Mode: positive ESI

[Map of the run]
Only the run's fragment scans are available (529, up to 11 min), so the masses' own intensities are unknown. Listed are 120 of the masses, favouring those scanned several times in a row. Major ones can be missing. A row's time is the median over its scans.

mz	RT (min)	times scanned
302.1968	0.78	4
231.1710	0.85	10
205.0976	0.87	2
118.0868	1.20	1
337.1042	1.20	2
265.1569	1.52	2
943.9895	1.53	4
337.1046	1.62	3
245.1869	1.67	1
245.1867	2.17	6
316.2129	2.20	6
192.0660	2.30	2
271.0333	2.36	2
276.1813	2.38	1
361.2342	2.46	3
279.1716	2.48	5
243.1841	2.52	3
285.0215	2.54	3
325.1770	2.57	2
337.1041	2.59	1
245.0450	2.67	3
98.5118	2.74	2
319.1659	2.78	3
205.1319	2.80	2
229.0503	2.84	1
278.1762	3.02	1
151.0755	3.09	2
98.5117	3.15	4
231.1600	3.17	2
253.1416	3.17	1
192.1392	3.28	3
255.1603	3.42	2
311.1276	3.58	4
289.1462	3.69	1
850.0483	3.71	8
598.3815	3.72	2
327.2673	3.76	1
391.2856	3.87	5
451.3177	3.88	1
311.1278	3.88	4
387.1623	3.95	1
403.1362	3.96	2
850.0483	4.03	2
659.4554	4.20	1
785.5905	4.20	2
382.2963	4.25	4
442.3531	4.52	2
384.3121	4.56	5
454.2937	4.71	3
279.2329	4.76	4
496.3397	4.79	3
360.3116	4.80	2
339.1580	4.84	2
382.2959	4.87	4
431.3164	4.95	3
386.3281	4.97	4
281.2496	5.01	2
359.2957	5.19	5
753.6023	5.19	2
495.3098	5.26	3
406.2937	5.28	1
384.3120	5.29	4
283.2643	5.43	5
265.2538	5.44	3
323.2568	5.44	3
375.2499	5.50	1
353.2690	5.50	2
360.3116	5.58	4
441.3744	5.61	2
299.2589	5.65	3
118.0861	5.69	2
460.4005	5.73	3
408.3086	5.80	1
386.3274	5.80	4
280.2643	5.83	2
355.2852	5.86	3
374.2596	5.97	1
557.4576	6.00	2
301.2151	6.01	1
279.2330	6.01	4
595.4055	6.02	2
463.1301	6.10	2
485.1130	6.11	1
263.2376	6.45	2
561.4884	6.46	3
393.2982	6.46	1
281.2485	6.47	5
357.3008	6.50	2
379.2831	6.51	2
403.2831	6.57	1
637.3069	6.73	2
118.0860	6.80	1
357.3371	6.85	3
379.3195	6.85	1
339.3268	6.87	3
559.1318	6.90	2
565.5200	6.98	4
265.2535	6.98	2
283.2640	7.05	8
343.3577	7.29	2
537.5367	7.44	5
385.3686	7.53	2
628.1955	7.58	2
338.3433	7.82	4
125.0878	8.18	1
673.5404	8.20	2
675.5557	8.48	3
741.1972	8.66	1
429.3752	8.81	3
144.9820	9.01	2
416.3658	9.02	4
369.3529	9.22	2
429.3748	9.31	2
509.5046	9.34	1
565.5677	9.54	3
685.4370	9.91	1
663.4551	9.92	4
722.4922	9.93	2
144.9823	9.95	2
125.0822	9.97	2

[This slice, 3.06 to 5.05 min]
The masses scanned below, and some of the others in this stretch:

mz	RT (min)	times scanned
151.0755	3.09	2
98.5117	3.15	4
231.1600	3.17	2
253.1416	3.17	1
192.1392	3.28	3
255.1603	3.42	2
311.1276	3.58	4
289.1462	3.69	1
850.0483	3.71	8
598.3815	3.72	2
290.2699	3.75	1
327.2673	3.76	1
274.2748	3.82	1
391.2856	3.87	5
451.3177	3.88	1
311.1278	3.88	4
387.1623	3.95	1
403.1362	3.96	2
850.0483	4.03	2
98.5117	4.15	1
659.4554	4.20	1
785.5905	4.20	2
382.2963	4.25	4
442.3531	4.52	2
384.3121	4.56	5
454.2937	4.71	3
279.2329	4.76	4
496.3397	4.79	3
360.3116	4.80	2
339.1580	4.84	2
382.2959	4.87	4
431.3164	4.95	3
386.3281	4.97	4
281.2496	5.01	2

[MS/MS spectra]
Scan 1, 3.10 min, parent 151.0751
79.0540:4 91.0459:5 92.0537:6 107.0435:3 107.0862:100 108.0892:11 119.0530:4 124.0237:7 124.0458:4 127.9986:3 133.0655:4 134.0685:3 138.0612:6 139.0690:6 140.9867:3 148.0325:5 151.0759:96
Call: Ion C9H11O2+, likely [M+H]+ of C9H10O2; structure open. This scan alone may not settle the call.

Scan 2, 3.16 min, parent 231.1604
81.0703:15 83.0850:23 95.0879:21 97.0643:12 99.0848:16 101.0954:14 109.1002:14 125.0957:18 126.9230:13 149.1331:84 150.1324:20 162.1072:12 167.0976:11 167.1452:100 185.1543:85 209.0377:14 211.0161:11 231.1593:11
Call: The ion is C12H23O4+.

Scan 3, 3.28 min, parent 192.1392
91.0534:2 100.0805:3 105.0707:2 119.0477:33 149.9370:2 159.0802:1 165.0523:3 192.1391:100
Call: The ion is C12H18NO+. This scan alone may not settle the call.

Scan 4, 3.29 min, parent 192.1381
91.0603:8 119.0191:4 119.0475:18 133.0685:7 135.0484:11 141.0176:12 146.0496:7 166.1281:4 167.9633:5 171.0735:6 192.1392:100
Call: Tentative composition C12H18NO+.

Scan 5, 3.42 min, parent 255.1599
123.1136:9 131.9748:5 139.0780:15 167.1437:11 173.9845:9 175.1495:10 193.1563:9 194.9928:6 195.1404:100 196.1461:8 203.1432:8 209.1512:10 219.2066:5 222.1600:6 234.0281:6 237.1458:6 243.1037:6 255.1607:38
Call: The ion is C14H23O4+. This scan alone may not settle the call. Much of the strong signal is not assigned to this ion.

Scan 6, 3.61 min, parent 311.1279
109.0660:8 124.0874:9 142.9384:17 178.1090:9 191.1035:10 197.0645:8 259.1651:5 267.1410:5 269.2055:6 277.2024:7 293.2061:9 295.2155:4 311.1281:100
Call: Tentative composition C19H19O4+. This spectrum alone may not be enough to confirm it.

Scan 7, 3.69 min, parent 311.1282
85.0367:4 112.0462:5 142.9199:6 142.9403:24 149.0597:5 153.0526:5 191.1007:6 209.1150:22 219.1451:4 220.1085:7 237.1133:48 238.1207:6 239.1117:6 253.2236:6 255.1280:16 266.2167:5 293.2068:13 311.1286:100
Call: Tentative composition C19H19O4+.

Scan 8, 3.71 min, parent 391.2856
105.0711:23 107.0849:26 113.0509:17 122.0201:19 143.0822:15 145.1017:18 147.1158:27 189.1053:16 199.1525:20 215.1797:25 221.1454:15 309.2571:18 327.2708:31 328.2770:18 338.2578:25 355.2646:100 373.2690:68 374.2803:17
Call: The ion is C24H39O4+. Much of the strong signal is not assigned to this ion.

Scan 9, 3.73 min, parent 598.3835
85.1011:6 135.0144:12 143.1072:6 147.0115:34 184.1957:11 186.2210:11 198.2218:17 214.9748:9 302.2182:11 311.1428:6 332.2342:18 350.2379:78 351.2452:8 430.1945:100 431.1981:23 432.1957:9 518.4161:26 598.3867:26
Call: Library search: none. Formula: undetermined. Mass differences fit HPO3 to 518.4161. By mass alone: 143.1072 C8H15O2+, 85.1011 C6H13+.

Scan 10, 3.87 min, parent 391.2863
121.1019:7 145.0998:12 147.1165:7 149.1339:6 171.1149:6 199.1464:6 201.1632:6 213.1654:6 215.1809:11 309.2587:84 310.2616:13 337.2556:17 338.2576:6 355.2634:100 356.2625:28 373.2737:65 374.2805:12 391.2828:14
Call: [M+H]+ of C24H38O4; best candidate, uncertain: 12-Ketolithocholic acid, CC(CCC(=O)O)C1CCC2C3CCC4CC(O)CCC4(C)C3CC(=O)C12C. Likely class: Steroids and steroid derivatives.
Chance of each structure for C24H38O4 [M+H]+: 12-Ketolithocholic acid, CC(CCC(=O)O)C1CCC2C3CCC4CC(O)CCC4(C)C3CC(=O)C12C (59%); CC(CCC(=O)O)C1CCC2C3CCC4CCCCC4(C)C3C(=O)C(O)C12C (7%); 3beta-Hydroxy-11-oxo-5beta-cholan-24-oic Acid, CC(CCC(=O)O)C1CCC2C3CCC4CC(O)CCC4(C)C3C(=O)CC12C (4%); 3a,7k-chenodeoxy-cholic-acid, CC(CCC(=O)O)C1CCC2C3C(=O)CC4CC(O)CCC4(C)C3CCC12C (4%); 7beta-Hydroxy-12-oxo-5beta-cholan-24-oic Acid, CC(CCC(=O)O)C1CCC2C3C(O)CC4CCCCC4(C)C3CC(=O)C12C (4%); not listed (22%)

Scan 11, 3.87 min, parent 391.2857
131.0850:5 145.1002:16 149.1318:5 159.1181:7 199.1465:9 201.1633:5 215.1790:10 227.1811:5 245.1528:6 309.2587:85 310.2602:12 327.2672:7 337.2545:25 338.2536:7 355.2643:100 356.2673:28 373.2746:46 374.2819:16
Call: Level 2: 12-Ketolithocholic acid | C24H38O4 | [M+H]+ | C1CC2C(CC(=O)C3(C)C(C(C)CCC(=O)O)CCC23)C2(C)CCC(O)CC12. Class: Lipids and lipid-like molecules > Steroids and steroid derivatives.

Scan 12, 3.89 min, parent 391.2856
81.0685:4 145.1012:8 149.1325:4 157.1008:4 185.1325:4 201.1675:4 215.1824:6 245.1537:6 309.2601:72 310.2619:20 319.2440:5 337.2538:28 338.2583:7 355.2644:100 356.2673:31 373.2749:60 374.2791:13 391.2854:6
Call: C24H38O4, seen as [M+H]+. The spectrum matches 12-Ketolithocholic acid, CC(CCC(=O)O)C1CCC2C3CCC4CC(O)CCC4(C)C3CC(=O)C12C (MSI level 2). Belongs to Steroids and steroid derivatives.

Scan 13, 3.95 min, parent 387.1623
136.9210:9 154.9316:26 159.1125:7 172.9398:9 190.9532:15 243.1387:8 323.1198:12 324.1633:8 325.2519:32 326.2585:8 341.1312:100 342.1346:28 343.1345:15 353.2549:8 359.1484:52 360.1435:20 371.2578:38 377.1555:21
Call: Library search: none. Formula: undetermined.

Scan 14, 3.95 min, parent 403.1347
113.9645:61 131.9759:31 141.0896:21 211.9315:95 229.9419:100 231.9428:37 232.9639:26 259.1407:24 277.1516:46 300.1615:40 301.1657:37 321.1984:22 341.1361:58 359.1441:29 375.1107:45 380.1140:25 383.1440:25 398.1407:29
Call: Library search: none. Formula: undetermined. Mass differences fit CO2 to 359.1441.

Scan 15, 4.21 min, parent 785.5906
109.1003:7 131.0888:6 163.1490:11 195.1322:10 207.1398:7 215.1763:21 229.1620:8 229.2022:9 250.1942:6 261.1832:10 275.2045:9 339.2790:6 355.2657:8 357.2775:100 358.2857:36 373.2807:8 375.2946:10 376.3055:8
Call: Assigned product ions: 357.2775 C24H37O2+, 261.1832 C17H25O2+, 163.1490 C12H19+, 109.1003 C8H13+. The ion is C48H81O8+.

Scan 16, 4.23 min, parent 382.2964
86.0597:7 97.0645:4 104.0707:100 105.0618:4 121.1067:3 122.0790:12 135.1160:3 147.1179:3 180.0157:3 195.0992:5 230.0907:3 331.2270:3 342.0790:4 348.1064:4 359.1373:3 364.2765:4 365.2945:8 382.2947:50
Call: The ion is C22H40NO4+.

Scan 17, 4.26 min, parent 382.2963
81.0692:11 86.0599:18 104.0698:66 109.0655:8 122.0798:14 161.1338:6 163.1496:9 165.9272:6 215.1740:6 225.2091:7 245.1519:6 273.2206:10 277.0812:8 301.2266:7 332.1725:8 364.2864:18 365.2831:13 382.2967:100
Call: The ion is C22H40NO4+.

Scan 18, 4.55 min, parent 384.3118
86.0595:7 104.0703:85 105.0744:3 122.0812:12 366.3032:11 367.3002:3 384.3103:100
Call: The ion is C22H42NO4+. Likely class: Fatty Acyls.

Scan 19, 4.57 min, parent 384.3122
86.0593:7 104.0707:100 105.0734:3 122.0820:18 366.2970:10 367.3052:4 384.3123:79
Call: Assigned product ions: 122.0820 C4H12NO3+, 104.0707 C4H10NO2+. The ion is C22H42NO4+. Likely class: Fatty Acyls.

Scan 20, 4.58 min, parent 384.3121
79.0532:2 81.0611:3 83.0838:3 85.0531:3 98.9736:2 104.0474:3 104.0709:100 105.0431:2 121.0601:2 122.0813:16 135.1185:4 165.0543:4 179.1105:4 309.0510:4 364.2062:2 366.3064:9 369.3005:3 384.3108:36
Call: The ion is C22H42NO4+. Likely class: Fatty Acyls.

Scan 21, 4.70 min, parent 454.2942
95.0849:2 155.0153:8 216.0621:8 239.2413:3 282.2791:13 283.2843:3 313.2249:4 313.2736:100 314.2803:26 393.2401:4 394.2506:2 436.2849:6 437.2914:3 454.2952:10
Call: Lipid: LPE 16:0 (C21H44NO7P, [M+H]+).

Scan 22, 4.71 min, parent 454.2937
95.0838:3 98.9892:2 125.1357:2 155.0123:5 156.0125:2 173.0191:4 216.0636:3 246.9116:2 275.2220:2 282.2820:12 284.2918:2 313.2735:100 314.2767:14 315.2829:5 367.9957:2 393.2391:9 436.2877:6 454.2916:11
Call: Assigned product ions: 393.2391 C19H38O6P+, 313.2735 C19H37O3+. lysophosphatidylethanolamine; LPE 16:0; C21H44NO7P; [M+H]+.

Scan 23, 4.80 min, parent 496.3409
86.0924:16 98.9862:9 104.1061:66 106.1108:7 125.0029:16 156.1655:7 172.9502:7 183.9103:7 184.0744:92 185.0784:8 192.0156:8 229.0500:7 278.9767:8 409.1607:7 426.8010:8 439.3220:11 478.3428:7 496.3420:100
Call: Fragments are those of a lysophosphatidylcholine. Mass fits LPC 16:0, C24H50NO7P, as [M+H]+. Branching and the place of the chain on the backbone are not determined.

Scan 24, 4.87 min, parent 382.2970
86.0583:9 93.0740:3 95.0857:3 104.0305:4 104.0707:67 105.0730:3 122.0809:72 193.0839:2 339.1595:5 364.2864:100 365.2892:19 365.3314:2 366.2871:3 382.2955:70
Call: Assigned product ions: 364.2864 C22H38NO3+, 122.0809 C4H12NO3+. The ion is C22H40NO4+. Likely class: Fatty Acyls.

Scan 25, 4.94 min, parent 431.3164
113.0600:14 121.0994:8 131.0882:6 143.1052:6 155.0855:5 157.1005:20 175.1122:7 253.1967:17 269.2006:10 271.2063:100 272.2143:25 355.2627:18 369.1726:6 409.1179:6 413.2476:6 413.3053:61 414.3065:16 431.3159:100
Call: Ion C27H43O4+, likely [M+H]+ of C27H42O4; structure open. Likely class: Steroids and steroid derivatives.
Chance of each structure for C27H42O4 [M+H]+: CC1C2C(CC3C4CCC5CC(O)CCC5(C)C4C=CC32C)OC12CCC(C)(O)CO2 (15%); Nuatigenin, CC1C2C(CC3C4CC=C5CC(O)CCC5(C)C4CCC32C)OC12CCC(C)(CO)O2 (7%); CC(C=O)CCC1(O)OC2CC3C4CC=C5CC(O)CCC5(C)C4CCC3(C)C2C1C (4%); not listed (74%)

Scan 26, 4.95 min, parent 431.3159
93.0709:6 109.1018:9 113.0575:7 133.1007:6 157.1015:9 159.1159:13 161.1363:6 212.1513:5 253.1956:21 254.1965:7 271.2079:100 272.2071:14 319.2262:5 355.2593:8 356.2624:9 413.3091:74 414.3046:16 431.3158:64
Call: The ion is C27H43O4+. This scan alone may not settle the call.

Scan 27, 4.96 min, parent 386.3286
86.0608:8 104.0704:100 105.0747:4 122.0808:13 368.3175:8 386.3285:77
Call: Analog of FA 18:1 amide of gamma-aminobutyric acid; mass difference +18.0106, +H2O. (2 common, 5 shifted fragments) Ion formula C22H44NO4+. Treat the relationship as a lead only.

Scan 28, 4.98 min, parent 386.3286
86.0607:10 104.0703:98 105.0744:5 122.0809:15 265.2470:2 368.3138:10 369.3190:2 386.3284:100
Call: The ion is C22H44NO4+. Likely class: Fatty Acyls.

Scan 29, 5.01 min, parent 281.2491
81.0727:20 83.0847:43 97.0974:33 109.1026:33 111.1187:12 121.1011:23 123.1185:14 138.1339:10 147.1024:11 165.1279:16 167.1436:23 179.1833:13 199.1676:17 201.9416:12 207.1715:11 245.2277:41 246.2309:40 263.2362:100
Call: The ion is C18H33O2+.

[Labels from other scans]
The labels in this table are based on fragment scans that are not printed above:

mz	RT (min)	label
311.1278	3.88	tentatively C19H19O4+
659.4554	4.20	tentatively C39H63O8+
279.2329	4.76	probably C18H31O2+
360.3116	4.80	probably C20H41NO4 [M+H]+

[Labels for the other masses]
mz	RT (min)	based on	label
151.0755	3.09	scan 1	probably C9H10O2 [M+H]+
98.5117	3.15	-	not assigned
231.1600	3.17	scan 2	C12H23O4+
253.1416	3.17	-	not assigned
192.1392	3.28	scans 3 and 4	probably C12H18NO+
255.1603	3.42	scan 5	probably C14H23O4+ (the spectrum may be mixed)
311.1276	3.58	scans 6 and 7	tentatively C19H19O4+
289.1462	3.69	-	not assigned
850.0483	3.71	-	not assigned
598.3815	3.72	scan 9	not assigned
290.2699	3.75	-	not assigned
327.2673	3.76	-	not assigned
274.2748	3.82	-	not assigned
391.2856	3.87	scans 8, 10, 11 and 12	putatively 12-Ketolithocholic acid, C24H38O4 [M+H]+
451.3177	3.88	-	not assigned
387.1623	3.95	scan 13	not assigned
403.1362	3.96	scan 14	not assigned
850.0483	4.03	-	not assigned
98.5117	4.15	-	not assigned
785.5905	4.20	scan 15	C48H81O8+
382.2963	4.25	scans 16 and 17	C22H40NO4+
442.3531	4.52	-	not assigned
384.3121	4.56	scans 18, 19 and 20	C22H42NO4+
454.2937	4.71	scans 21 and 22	LPE 16:0, C21H44NO7P [M+H]+
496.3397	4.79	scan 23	LPC 16:0, C24H50NO7P [M+H]+
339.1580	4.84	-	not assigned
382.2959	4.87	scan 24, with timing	C22H40NO4+, though it may just be [M+Na]+ of the molecule that gives 360.3116 (C20H41NO4)
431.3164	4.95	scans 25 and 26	probably C27H42O4 [M+H]+
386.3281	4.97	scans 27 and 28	C22H44NO4+
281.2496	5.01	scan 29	C18H33O2+